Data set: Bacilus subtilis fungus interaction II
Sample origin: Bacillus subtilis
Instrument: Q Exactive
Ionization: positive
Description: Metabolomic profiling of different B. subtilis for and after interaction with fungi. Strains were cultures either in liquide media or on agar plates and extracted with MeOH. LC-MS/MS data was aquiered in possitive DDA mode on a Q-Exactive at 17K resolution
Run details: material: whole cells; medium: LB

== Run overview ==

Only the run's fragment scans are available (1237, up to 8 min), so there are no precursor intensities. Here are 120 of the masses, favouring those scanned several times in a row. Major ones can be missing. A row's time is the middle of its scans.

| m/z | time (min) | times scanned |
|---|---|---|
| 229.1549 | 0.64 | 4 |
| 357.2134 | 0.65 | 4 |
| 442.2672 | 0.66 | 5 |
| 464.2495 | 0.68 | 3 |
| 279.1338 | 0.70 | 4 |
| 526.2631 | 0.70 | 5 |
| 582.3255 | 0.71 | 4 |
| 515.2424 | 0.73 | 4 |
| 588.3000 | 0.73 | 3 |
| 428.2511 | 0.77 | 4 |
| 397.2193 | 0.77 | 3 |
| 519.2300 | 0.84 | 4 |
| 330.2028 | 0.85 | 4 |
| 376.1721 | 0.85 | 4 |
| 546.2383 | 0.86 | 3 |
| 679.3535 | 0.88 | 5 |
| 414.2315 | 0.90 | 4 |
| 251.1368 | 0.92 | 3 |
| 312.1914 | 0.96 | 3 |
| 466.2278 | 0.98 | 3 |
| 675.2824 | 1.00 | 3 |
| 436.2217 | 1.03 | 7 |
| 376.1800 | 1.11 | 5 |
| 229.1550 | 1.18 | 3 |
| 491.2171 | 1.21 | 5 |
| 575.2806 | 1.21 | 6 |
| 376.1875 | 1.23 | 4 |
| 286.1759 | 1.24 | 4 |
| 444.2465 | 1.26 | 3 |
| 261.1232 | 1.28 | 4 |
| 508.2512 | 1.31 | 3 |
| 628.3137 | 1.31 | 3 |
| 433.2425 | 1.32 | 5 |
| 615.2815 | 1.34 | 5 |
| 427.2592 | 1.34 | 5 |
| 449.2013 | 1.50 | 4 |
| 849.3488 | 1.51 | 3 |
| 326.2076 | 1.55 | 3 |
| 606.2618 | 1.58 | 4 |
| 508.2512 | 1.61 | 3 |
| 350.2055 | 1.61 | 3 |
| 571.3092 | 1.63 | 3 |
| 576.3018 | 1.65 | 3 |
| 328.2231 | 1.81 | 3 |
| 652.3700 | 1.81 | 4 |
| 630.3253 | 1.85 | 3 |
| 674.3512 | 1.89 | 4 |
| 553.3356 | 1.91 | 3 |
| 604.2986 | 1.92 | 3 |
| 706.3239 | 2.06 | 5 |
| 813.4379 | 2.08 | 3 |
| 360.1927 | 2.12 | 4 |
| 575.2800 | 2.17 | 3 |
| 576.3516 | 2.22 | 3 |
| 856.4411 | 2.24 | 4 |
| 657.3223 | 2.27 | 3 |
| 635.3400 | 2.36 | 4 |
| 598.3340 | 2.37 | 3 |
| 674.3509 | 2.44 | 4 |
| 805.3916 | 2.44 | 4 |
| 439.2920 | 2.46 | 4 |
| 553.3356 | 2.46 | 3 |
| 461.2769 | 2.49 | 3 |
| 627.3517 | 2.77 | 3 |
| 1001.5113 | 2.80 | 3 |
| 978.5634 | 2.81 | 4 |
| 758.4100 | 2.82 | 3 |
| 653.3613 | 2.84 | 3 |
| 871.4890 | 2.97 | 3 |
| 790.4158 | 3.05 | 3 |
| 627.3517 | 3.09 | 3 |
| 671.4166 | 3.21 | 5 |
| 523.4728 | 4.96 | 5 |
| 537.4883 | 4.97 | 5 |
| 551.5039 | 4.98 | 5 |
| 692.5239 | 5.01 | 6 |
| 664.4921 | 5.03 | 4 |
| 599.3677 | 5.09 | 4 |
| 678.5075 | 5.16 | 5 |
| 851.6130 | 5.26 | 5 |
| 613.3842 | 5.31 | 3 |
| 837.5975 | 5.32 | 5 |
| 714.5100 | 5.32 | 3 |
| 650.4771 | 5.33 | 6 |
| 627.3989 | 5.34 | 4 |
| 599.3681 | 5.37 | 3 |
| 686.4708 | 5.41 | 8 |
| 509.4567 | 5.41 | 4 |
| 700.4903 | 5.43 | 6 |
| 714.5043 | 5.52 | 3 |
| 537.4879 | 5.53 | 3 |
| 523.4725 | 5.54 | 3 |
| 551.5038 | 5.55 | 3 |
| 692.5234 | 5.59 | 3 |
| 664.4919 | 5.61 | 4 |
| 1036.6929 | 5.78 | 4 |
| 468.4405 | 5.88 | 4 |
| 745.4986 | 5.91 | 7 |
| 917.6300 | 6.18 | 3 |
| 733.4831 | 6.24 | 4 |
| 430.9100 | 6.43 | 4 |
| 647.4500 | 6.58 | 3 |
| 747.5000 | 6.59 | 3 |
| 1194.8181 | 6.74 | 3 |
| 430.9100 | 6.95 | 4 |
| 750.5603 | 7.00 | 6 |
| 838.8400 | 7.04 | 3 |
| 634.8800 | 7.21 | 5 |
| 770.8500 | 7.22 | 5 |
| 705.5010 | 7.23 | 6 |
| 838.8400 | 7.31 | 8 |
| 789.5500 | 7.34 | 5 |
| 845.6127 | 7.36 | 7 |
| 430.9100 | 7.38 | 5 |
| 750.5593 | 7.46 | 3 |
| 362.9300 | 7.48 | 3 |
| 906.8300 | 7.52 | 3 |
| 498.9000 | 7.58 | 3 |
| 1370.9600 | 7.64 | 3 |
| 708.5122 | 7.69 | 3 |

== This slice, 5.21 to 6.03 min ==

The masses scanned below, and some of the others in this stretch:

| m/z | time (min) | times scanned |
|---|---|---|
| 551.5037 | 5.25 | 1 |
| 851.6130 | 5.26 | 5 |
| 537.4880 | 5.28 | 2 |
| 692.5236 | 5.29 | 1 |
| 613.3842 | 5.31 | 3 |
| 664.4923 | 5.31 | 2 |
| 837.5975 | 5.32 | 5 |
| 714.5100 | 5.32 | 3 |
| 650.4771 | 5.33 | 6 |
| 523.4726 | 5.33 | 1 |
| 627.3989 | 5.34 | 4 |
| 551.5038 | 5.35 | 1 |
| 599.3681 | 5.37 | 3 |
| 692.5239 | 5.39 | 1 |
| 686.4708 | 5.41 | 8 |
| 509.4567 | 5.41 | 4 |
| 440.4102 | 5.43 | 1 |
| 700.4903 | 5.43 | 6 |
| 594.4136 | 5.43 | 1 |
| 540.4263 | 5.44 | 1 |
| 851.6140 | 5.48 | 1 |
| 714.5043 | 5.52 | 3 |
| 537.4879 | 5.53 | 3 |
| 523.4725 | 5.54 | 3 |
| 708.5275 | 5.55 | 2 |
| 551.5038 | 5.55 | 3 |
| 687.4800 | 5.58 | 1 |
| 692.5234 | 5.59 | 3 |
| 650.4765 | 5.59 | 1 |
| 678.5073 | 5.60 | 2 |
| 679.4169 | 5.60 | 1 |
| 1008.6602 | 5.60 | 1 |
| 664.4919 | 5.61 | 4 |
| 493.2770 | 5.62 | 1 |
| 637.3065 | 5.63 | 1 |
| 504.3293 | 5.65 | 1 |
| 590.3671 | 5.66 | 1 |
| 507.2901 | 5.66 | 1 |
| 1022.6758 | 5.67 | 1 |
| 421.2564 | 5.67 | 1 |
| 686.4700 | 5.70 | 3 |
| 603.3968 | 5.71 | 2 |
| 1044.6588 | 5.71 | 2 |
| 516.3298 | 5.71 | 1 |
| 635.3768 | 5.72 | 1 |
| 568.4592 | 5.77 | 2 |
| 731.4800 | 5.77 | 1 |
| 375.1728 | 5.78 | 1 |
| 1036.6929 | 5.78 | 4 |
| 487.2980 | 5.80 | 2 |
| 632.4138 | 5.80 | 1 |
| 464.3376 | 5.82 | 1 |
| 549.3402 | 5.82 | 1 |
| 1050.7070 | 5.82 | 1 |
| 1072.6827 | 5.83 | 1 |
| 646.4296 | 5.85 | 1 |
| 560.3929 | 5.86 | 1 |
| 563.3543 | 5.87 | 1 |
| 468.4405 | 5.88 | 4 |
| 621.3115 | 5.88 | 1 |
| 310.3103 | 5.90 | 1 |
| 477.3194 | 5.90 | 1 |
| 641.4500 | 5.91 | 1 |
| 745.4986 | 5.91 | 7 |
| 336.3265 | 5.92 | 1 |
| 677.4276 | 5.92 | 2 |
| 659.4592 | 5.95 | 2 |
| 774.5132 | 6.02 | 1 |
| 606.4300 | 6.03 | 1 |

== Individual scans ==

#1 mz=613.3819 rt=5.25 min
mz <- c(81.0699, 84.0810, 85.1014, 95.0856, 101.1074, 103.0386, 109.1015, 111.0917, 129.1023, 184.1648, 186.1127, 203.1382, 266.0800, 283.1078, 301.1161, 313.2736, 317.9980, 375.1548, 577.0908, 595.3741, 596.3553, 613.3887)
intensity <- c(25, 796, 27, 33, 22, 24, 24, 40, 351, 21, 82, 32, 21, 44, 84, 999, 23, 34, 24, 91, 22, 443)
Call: Candidate ion formulas, none certain: C33H54N2NaO7+ 0.23; C31H49N8O5+ 0.14. By mass alone: 129.1023 C6H13N2O+, 84.0810 C5H10N+. Commonly read as 84.0810 (lysine or pipecolate immonium), though other structures fit.

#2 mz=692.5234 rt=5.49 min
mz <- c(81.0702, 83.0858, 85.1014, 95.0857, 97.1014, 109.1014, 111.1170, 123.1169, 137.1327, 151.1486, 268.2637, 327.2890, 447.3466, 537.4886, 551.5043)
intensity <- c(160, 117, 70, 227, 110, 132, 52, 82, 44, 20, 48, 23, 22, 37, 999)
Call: phosphatidylethanolamine; PE 32:0; C37H74NO8P; [M+H]+. Sum composition; the individual chains are not resolved.
Annotated peaks: 81.0702 C6H9+; 83.0858 C6H11+; 85.1014 C6H13+; 95.0857 C7H11+; 97.1014 C7H13+; 109.1014 C8H13+; 111.1170 C8H15+; 123.1169 C9H15+; 137.1327 C10H17+; 268.2637 C17H34NO+; 551.5043 C35H67O4+

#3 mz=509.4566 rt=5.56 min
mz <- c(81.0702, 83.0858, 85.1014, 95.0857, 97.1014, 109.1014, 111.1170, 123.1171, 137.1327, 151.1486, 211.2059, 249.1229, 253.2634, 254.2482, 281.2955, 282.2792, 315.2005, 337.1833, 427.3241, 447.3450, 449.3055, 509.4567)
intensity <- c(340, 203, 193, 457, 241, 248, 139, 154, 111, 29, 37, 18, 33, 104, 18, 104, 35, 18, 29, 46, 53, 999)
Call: Best ion formula, uncertain: C32H61O4+.
Annotated peaks: 81.0702 C6H9+; 83.0858 C6H11+; 85.1014 C6H13+; 95.0857 C7H11+; 97.1014 C7H13+; 109.1014 C8H13+; 111.1170 C8H15+; 123.1171 C9H15+; 137.1327 C10H17+; 151.1486 C11H19+; 211.2059 C14H27O+; 509.4567 precursor

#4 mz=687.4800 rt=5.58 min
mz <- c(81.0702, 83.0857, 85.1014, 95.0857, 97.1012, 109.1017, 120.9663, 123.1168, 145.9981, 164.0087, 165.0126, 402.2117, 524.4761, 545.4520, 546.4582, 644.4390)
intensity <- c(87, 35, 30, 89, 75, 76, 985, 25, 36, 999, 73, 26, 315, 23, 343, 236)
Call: Best ion formula, uncertain: C35H70NNaO8P+. The selected precursor is its M+1 isotope peak.

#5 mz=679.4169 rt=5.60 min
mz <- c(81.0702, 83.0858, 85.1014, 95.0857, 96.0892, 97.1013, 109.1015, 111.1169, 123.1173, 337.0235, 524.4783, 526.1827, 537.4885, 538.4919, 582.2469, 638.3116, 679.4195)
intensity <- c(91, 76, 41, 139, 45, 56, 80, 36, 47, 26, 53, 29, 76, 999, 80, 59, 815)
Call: By mass alone: 109.1015 C8H13+, 97.1013 C7H13+, 95.0857 C7H11+, 83.0858 C6H11+, 81.0702 C6H9+.

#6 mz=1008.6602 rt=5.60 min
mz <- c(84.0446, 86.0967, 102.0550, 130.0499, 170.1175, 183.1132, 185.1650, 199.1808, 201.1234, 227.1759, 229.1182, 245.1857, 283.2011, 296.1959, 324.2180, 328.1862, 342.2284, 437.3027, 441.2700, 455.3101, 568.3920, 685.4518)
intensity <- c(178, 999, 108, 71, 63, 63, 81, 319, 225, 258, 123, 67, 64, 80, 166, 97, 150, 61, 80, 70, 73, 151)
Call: C51H90N7O13+; most likely C51H89N7O13 as [M+H]+. No structure assigned. Likely class: Peptidomimetics.
Annotated peaks: 84.0446 C4H6NO+; 86.0967 C5H12N+; 102.0550 C4H8NO2+; 130.0499 C5H8NO3+; 170.1175 C9H16NO2+; 183.1132 C9H15N2O2+; 185.1650 C10H21N2O+; 199.1808 C11H23N2O+; 201.1234 C9H17N2O3+; 227.1759 C12H23N2O2+; 229.1182 C10H17N2O4+; 245.1857 C12H25N2O3+; 283.2011 C15H27N2O3+; 328.1862 C15H26N3O5+; 568.3920 C25H54N5O9+

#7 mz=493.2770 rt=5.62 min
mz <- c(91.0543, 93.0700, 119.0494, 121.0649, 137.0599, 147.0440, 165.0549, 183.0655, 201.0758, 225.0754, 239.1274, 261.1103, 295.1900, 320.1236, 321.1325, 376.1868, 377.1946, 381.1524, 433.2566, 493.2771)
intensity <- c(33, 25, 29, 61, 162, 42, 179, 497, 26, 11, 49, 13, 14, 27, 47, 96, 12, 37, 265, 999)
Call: C25H42NaO8+; most likely C25H42O8 as [M+Na]+. No structure assigned.
Annotated peaks: 91.0543 C7H7+; 93.0700 C7H9+; 119.0494 C8H7O+; 121.0649 C8H9O+; 137.0599 C8H9O2+; 147.0440 C9H7O2+; 165.0549 C9H9O3+; 183.0655 C9H11O4+; 201.0758 C9H13O5+; 239.1274 C13H19O4+; 321.1325 C15H22NaO6+; 376.1868 C19H29NaO6+•; 381.1524 C17H26NaO8+; 433.2566 C23H38NaO6+ (loss of C2H4O2); 493.2771 precursor

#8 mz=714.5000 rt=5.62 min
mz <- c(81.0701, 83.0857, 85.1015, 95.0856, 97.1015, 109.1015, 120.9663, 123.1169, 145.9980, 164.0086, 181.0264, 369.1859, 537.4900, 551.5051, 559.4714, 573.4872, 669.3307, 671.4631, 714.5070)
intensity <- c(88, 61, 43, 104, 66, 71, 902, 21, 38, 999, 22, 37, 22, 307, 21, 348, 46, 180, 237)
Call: Comes out with scan 2, and the two masses fit one molecule, C37H74NO8P, as [M+H]+ there and [M+Na]+ here. From this scan alone: By mass alone: 109.1015 C8H13+, 97.1015 C7H13+, 95.0856 C7H11+, 83.0857 C6H11+, 81.0701 C6H9+.

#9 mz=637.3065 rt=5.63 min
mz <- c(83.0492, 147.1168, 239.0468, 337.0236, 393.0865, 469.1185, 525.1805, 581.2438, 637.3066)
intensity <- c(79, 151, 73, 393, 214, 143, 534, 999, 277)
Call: Tentatively CC(C)(C)c1ccc(OP2(=O)OCC3(CO2)COP(=O)(Oc2ccc(C(C)(C)C)cc2C(C)(C)C)OC3)c(C(C)(C)C)c1 (C33H50O8P2, [M+H]+). Likely class: Organic phosphoric acids and derivatives.
Annotated peaks: 83.0492 C5H7O+; 147.1168 C11H15+; 239.0468 C11H12O4P+; 337.0236 C11H15O8P2+; 393.0865 C15H23O8P2+; 469.1185 C21H27O8P2+; 525.1805 C25H35O8P2+; 581.2438 C29H43O8P2+ (loss of C4H8); 637.3066 precursor
Structure candidates for C33H50O8P2 [M+H]+, most likely first: CC(C)(C)c1ccc(OP2(=O)OCC3(CO2)COP(=O)(Oc2ccc(C(C)(C)C)cc2C(C)(C)C)OC3)c(C(C)(C)C)c1, p=0.65; other, p=0.35

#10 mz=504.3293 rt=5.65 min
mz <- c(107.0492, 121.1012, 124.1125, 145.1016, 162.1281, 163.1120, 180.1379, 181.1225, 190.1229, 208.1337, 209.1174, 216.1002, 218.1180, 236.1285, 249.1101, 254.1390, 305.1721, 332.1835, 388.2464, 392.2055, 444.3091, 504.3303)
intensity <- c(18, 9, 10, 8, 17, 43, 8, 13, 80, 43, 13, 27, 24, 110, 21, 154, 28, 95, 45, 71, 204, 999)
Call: Best ion formula, uncertain: C27H47NNaO6+.
Annotated peaks: 107.0492 C7H7O+; 121.1012 C9H13+; 124.1125 C8H14N+; 162.1281 C11H16N+; 163.1120 C11H15O+; 181.1225 C11H17O2+; 190.1229 C12H16NO+; 208.1337 C12H18NO2+; 209.1174 C12H17O3+; 216.1002 C11H15NNaO2+; 218.1180 C13H16NO2+; 236.1285 C13H18NO3+; 249.1101 C12H18NaO4+; 254.1390 C13H20NO4+; 305.1721 C16H26NaO4+; 332.1835 C17H27NNaO4+; 388.2464 C21H35NNaO4+; 392.2055 C19H31NNaO6+; 444.3091 C25H43NNaO4+ (loss of C2H4O2); 504.3303 precursor

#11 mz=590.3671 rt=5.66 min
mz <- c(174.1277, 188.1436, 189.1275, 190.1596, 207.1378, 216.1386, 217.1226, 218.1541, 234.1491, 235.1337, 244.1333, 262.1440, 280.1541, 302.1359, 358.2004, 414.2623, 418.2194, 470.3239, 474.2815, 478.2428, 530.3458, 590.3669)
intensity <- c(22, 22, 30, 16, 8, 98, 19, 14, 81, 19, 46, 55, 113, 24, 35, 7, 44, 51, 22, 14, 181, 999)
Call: Candidate ion formulas, none certain: C26H57NO11P+ 0.75; C31H53NNaO8+ 0.24. The first would be C26H56NO11P as [M+H]+. If C26H57NO11P+: fragment formulas: 530.3458 C24H53NO9P+, 478.2428 C18H41NO11P+, 474.2815 C20H45NO9P+, 470.3239 C22H49NO7P+, 418.2194 C16H37NO9P+, 414.2623 C18H41NO7P+, 358.2004 C14H33NO7P+, 302.1359 C10H25NO7P+, 280.1541 C15H22NO4+, 262.1440 C15H20NO3+, 244.1333 C15H18NO2+, 235.1337 C14H19O3+, 234.1491 C14H20NO2+, 218.1541 C14H20NO+, 217.1226 C14H17O2+, 216.1386 C14H18NO+, 207.1378 C13H19O2+, 190.1596 C13H20N+, 189.1275 C13H17O+, 188.1436 C13H18N+, 174.1277 C12H16N+. Mass differences fit C2H4O2 to 530.3458.

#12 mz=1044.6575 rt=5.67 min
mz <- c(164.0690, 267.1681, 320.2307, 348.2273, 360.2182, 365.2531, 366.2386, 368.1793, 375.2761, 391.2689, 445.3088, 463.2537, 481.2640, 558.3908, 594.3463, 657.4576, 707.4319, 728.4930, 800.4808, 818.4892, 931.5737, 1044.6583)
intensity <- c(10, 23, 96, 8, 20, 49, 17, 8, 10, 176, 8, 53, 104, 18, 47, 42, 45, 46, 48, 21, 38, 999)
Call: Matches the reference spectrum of Surfactin B. Formula C52H91N7O13, ion [M+Na]+, structure C(CCCCC(C)C)CCCC1CC(=O)NC(CCC(=O)O)C(=O)NC(CC(C)C)C(=O)NC(CC(C)C)C(=O)NC(C(C)C)C(=O)NC(CC(=O)O)C(=O)NC(CC(C)C)C(=O)NC(CC(C)C)C(=O)O1. Branching and double-bond position are not determined by this spectrum. Compound class: Organic acids and derivatives / Peptidomimetics.
Annotated peaks: 267.1681 C12H24N2NaO3+; 1044.6583 precursor

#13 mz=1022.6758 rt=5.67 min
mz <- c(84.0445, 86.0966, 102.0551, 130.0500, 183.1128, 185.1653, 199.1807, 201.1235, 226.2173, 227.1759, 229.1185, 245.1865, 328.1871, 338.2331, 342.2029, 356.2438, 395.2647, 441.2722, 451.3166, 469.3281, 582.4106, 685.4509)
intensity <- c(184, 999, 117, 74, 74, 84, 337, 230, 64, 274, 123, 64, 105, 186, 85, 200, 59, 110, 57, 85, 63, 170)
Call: Appears at about the same time as scan 12, and the two masses fit one molecule, C52H91N7O13, as [M+Na]+ there and [M+H]+ here. The ion is then C52H92N7O13+.
Annotated peaks: 84.0445 C4H6NO+; 86.0966 C5H12N+; 102.0551 C4H8NO2+; 130.0500 C5H8NO3+; 183.1128 C9H15N2O2+; 185.1653 C10H21N2O+; 199.1807 C11H23N2O+; 201.1235 C9H17N2O3+; 226.2173 C14H28NO+; 227.1759 C12H23N2O2+; 229.1185 C10H17N2O4+; 245.1865 C12H25N2O3+; 441.2722 C21H37N4O6+; 451.3166 C25H43N2O5+

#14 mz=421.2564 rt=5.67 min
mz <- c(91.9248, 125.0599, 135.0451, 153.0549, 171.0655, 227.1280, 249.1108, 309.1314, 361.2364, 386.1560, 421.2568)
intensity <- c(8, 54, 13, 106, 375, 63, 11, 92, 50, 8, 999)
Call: C22H38NaO6+; most likely C22H38O6 as [M+Na]+. No structure assigned.
Annotated peaks: 125.0599 C7H9O2+; 153.0549 C8H9O3+; 171.0655 C8H11O4+; 227.1280 C12H19O4+; 309.1314 C14H22NaO6+; 361.2364 C20H34NaO4+ (loss of C2H4O2); 421.2568 precursor

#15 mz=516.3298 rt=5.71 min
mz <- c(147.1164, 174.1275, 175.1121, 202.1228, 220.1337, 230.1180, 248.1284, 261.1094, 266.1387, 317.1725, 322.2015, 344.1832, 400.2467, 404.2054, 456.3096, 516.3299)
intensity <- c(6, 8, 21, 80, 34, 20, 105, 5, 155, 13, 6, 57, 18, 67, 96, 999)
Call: Candidate ion formulas, none certain: C23H51NO9P+ 0.37; C28H47NNaO6+ 0.17. Mass differences fit C2H4O2 to 456.3096. By mass alone: 174.1275 C12H16N+.

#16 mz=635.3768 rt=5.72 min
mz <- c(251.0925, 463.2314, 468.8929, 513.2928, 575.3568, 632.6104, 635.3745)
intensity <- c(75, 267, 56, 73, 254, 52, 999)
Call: Best ion formula, uncertain: C33H56NaO10+. A better scan would help confirm this.
Annotated peaks: 251.0925 C13H15O5+; 463.2314 C23H36NaO8+; 575.3568 C31H52NaO8+ (loss of C2H4O2); 635.3745 precursor

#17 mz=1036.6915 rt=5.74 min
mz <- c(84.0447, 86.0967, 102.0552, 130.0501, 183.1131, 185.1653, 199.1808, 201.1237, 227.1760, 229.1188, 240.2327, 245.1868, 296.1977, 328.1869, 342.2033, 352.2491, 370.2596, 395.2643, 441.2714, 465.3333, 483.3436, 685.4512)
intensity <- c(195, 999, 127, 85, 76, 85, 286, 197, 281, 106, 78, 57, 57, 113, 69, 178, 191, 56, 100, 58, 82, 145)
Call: C53H94N7O13+; most likely C53H93N7O13 as [M+H]+. No structure assigned. Likely class: Peptidomimetics.
Annotated peaks: 84.0447 C4H6NO+; 86.0967 C5H12N+; 102.0552 C4H8NO2+; 130.0501 C5H8NO3+; 183.1131 C9H15N2O2+; 185.1653 C10H21N2O+; 199.1808 C11H23N2O+; 201.1237 C9H17N2O3+; 227.1760 C12H23N2O2+; 229.1188 C10H17N2O4+; 240.2327 C15H30NO+; 245.1868 C12H25N2O3+; 296.1977 C15H26N3O3+; 328.1869 C15H26N3O5+

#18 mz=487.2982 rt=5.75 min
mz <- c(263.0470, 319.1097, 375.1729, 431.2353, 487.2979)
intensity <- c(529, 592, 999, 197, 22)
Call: Tentatively CC(C)(C)c1cc2c(c(C(C)(C)C)c1)OP(=O)(O)Oc1c(cc(C(C)(C)C)cc1C(C)(C)C)C2 (C29H43O4P, [M+H]+). Likely class: Organic phosphoric acids and derivatives.
Annotated peaks: 263.0470 C13H12O4P+; 319.1097 C17H20O4P+; 375.1729 C21H28O4P+; 431.2353 C25H36O4P+ (loss of C4H8); 487.2979 precursor
Structure candidates for C29H43O4P [M+H]+, most likely first: CC(C)(C)c1cc2c(c(C(C)(C)C)c1)OP(=O)(O)Oc1c(cc(C(C)(C)C)cc1C(C)(C)C)C2, p=0.54; CC(C)(C)c1ccc2c(C(C)(C)C)c1Cc1c(C(C)(C)C)ccc(c1C(C)(C)C)OP(=O)(O)O2, p=0.04; COP1(=O)Oc2c(cc(C(C)(C)C)cc2C(C)(C)C)-c2cc(C(C)(C)C)cc(C(C)(C)C)c2O1, p=0.04; CC(C)(C)c1cc2c(c(C(C)(C)C)c1)Cc1c(cc(C(C)(C)C)cc1C(C)(C)C)OP(=O)(O)O2, p=0.04; other, p=0.34

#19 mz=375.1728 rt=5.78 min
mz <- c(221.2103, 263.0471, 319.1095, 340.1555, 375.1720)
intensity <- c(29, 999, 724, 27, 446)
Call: Best ion formula, uncertain: C21H28O4P+.
Annotated peaks: 263.0471 C13H12O4P+; 319.1095 C17H20O4P+ (loss of C4H8); 375.1720 precursor
Structure candidates for C21H27O4P [M+H]+, most likely first: CC(C)(C)c1cc(CP2(=O)Oc3ccccc3O2)cc(C(C)(C)C)c1O, p=0.16; CC(C)(C)c1ccc2c(c1)Cc1cc(C(C)(C)C)ccc1OP(=O)(O)O2, p=0.04; other, p=0.80

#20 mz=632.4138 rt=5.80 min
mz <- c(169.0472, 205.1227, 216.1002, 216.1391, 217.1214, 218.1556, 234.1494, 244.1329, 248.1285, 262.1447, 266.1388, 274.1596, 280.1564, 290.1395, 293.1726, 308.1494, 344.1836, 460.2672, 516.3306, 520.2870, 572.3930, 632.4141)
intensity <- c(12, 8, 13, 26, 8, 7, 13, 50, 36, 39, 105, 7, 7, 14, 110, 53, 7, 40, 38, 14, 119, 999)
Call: Best ion formula, uncertain: C34H59NNaO8+.
Annotated peaks: 169.0472 C6H10NaO4+; 205.1227 C13H17O2+; 216.1002 C11H15NNaO2+; 216.1391 C14H18NO+; 234.1494 C14H20NO2+; 244.1329 C15H18NO2+; 248.1285 C14H18NO3+; 262.1447 C15H20NO3+; 266.1388 C14H20NO4+; 274.1596 C20H20N+; 290.1395 C16H20NO4+; 293.1726 C15H26NaO4+; 308.1494 C16H22NO5+; 344.1836 C18H27NNaO4+; 460.2672 C24H39NNaO6+; 516.3306 C28H47NNaO6+; 520.2870 C26H43NNaO8+; 572.3930 C32H55NNaO6+ (loss of C2H4O2); 632.4141 precursor

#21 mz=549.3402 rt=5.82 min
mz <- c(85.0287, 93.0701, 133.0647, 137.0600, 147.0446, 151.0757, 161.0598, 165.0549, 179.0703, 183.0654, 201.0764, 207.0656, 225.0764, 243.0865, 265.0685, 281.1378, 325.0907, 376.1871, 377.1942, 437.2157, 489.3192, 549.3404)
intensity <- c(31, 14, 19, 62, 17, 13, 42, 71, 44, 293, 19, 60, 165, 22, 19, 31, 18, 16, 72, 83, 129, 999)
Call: Mass differences fit C2H4O2 to 489.3192. By mass alone: 85.0287 C4H5O2+.

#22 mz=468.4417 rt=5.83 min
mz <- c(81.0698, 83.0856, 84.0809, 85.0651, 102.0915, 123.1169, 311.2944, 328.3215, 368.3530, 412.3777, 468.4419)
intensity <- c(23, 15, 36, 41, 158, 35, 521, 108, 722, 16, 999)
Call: [M+H]+ of C29H57NO3; probably CCCCCCCCCCCCCCCCCC(=O)OCCN1C(C)(C)CC(O)CC1(C)C or a near isomer. Likely class: Fatty Acyls.
Annotated peaks: 84.0809 C5H10N+; 85.0651 C5H9O+; 102.0915 C5H12NO+; 123.1169 C9H15+; 311.2944 C20H39O2+; 328.3215 C20H42NO2+; 368.3530 C23H46NO2+; 468.4419 precursor

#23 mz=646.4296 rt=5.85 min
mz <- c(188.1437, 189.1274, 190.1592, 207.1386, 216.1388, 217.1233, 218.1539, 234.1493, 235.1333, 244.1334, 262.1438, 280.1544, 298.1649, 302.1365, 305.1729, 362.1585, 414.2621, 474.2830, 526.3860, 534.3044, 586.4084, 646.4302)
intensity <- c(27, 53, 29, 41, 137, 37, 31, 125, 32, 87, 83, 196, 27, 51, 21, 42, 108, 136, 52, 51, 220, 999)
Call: C35H61NNaO8+; most likely C35H61NO8 as [M+Na]+. No structure assigned.
Annotated peaks: 188.1437 C13H18N+; 189.1274 C13H17O+; 190.1592 C13H20N+; 207.1386 C13H19O2+; 216.1388 C14H18NO+; 217.1233 C14H17O2+; 218.1539 C14H20NO+; 234.1493 C14H20NO2+; 235.1333 C14H19O3+; 244.1334 C15H18NO2+; 262.1438 C15H20NO3+; 280.1544 C15H22NO4+; 298.1649 C15H24NO5+; 302.1365 C15H21NNaO4+; 305.1729 C16H26NaO4+; 362.1585 C17H25NNaO6+; 414.2621 C23H37NNaO4+; 474.2830 C25H41NNaO6+; 526.3860 C31H53NNaO4+; 534.3044 C27H45NNaO8+; 586.4084 C33H57NNaO6+ (loss of C2H4O2); 646.4302 precursor

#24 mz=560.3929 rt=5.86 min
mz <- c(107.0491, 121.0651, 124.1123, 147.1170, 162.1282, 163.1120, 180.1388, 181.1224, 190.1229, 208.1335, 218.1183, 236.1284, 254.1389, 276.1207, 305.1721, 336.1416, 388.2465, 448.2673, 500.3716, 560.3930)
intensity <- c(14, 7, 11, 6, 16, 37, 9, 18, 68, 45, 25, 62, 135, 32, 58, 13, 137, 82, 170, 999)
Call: Best ion formula, uncertain: C31H55NNaO6+.
Annotated peaks: 107.0491 C7H7O+; 124.1123 C8H14N+; 162.1282 C11H16N+; 163.1120 C11H15O+; 180.1388 C11H18NO+; 181.1224 C11H17O2+; 190.1229 C12H16NO+; 208.1335 C12H18NO2+; 218.1183 C13H16NO2+; 236.1284 C13H18NO3+; 254.1389 C13H20NO4+; 276.1207 C13H19NNaO4+; 305.1721 C16H26NaO4+; 336.1416 C15H23NNaO6+; 388.2465 C21H35NNaO4+; 448.2673 C23H39NNaO6+; 500.3716 C29H51NNaO4+ (loss of C2H4O2); 560.3930 precursor

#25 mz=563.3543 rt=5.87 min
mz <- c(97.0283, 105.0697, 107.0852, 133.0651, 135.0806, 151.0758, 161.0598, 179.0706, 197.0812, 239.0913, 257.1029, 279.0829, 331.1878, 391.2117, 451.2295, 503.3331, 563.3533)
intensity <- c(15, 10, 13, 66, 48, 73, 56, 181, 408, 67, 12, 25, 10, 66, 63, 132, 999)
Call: Mass differences fit C2H4O2 to 503.3331. By mass alone: 151.0758 C9H11O2+, 135.0806 C9H11O+.

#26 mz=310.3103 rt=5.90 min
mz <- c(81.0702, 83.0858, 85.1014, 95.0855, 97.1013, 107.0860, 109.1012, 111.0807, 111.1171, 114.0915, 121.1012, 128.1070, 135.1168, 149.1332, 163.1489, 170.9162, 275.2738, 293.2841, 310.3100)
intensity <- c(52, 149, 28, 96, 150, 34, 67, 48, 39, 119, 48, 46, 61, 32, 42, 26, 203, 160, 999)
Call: C20H40NO+; most likely C20H39NO as [M+H]+. No structure assigned.
Annotated peaks: 81.0702 C6H9+; 83.0858 C6H11+; 85.1014 C6H13+; 95.0855 C7H11+; 97.1013 C7H13+; 107.0860 C8H11+; 109.1012 C8H13+; 111.0807 C7H11O+; 111.1171 C8H15+; 114.0915 C6H12NO+; 121.1012 C9H13+; 128.1070 C7H14NO+; 135.1168 C10H15+; 149.1332 C11H17+; 163.1489 C12H19+; 275.2738 C20H35+ (loss of H2O + NH3); 293.2841 C20H37O+ (loss of NH3); 310.3100 precursor

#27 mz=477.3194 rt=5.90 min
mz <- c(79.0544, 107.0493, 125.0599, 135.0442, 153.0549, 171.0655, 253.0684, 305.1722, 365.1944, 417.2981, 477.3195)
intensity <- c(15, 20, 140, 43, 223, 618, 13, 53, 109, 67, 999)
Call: C26H46NaO6+; most likely C26H46O6 as [M+Na]+. No structure assigned.
Annotated peaks: 125.0599 C7H9O2+; 135.0442 C8H7O2+; 153.0549 C8H9O3+; 171.0655 C8H11O4+; 305.1722 C16H26NaO4+; 365.1944 C18H30NaO6+; 417.2981 C24H42NaO4+ (loss of C2H4O2); 477.3195 precursor
Structure candidates for C26H46O6 [M+Na]+, most likely first: CCCCC(CC)COC(=O)C1CCC(OC(C)=O)CC1C(=O)OCC(CC)CCCC (in silico), p=0.06; CCCCC(CC)COC(=O)C1CC(OC(C)=O)CC(C(=O)OCC(CC)CCCC)C1 (in silico), p=0.04; other, p=0.90

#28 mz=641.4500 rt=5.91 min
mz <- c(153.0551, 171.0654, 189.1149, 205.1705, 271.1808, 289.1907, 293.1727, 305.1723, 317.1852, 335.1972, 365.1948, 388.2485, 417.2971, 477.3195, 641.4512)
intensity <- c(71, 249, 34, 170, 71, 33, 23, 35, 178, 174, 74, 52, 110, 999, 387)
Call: Best ion formula, uncertain: C36H62N2NaO6+. This ion alone may not settle the call.
Annotated peaks: 153.0551 C8H9O3+; 171.0654 C8H11O4+; 205.1705 C13H21N2+; 271.1808 C17H23N2O+; 388.2485 C23H34NO4+; 477.3195 C26H46NaO6+; 641.4512 precursor

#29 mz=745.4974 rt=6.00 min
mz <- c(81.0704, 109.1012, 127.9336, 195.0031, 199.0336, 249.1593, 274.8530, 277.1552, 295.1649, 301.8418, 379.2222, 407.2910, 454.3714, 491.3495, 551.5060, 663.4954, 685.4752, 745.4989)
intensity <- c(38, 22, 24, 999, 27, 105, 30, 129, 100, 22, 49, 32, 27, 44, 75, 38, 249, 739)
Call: Best ion formula, uncertain: C38H75NaO10P+.
Annotated peaks: 195.0031 C3H9NaO6P+; 277.1552 C11H27NaO4P+; 379.2222 C16H37NaO6P+; 551.5060 C35H67O4+; 745.4989 precursor

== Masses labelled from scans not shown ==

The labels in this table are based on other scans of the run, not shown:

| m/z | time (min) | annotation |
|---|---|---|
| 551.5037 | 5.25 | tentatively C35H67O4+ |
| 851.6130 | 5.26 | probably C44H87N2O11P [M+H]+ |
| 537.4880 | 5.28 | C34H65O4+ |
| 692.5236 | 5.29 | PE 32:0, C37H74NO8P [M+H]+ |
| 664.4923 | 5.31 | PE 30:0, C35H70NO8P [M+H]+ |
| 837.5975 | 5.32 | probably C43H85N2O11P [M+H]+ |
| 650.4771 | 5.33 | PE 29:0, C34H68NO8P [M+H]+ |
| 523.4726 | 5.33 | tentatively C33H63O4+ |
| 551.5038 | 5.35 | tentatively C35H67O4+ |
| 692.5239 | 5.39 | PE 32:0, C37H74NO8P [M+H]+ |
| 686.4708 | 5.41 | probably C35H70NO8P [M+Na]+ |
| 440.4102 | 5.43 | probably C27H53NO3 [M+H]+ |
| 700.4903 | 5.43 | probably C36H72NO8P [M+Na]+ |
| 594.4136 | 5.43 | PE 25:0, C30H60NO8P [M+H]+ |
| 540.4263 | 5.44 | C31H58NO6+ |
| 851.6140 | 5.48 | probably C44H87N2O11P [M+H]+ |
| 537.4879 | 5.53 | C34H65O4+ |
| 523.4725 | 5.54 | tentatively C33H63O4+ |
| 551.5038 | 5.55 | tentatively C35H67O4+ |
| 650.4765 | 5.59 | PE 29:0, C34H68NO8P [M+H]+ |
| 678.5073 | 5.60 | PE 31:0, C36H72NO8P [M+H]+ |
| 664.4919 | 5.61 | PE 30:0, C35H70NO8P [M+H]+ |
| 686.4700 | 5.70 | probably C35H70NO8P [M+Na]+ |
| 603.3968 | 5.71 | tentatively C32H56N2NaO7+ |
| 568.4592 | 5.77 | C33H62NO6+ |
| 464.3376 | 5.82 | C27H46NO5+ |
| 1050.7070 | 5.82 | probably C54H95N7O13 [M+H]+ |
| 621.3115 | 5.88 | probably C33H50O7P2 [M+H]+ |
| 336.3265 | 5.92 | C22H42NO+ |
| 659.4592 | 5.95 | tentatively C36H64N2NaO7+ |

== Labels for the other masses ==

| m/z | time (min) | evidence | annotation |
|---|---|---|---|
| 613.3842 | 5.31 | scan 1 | no label |
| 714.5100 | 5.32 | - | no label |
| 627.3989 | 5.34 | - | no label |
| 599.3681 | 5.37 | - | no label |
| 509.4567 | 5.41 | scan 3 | tentatively C32H61O4+ |
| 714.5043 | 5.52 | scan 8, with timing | probably [M+Na]+ of the molecule that gives 692.5234 (PE 32:0) |
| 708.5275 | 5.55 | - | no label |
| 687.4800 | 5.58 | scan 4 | perhaps an isotope peak of C35H70NNaO8P+ |
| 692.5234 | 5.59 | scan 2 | PE 32:0, C37H74NO8P [M+H]+ |
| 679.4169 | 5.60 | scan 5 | no label |
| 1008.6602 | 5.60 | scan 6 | probably C51H89N7O13 [M+H]+ |
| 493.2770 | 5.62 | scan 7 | probably C25H42O8 [M+Na]+ |
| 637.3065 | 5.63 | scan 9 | tentatively CC(C)(C)c1ccc(OP2(=O)OCC3(CO2)COP(=O)(Oc2ccc(C(C)(C)C)cc2C(C)(C)C)OC3)c(C(C)(C)C)c1, C33H50O8P2 [M+H]+, usually a lab contaminant |
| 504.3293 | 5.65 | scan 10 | tentatively C27H47NNaO6+ |
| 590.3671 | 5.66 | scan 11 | no label |
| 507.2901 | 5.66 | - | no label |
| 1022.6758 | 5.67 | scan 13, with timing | probably [M+H]+ of the molecule that gives 1044.6588 (putatively Surfactin B or an isomer) |
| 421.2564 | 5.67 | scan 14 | probably C22H38O6 [M+Na]+ |
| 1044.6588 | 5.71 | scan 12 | putatively Surfactin B or an isomer, C52H91N7O13 [M+Na]+ |
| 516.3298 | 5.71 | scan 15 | no label |
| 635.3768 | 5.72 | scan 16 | tentatively C33H56NaO10+ |
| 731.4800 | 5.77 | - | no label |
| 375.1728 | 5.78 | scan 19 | tentatively C21H28O4P+ |
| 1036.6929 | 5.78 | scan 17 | probably C53H93N7O13 [M+H]+ |
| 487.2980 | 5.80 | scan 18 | tentatively CC(C)(C)c1cc2c(c(C(C)(C)C)c1)OP(=O)(O)Oc1c(cc(C(C)(C)C)cc1C(C)(C)C)C2, C29H43O4P [M+H]+, usually a lab contaminant |
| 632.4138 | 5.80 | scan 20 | tentatively C34H59NNaO8+ |
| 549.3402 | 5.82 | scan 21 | no label |
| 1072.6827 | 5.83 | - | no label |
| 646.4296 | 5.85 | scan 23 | probably C35H61NO8 [M+Na]+ |
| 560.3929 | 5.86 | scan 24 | tentatively C31H55NNaO6+ |
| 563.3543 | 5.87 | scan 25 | no label |
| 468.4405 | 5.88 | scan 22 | likely CCCCCCCCCCCCCCCCCC(=O)OCCN1C(C)(C)CC(O)CC1(C)C or an isomer, C29H57NO3 [M+H]+, usually a lab contaminant |
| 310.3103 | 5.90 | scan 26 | probably C20H39NO [M+H]+ |
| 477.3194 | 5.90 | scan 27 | probably C26H46O6 [M+Na]+ |
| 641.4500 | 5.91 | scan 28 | tentatively C36H62N2NaO6+ |
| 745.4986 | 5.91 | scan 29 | tentatively C38H75NaO10P+ |
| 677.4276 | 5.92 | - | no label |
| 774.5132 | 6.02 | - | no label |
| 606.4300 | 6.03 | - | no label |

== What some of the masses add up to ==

- At 5.59 min, 2 masses probably come from one molecule, PE 32:0 (C37H74NO8P): 692.5234 [M+H]+ and 714.5043 [M+Na]+.
- At 5.71 min, 2 masses probably come from one molecule, putatively Surfactin B or an isomer (C52H91N7O13): 1044.6588 [M+Na]+ and 1022.6758 [M+H]+.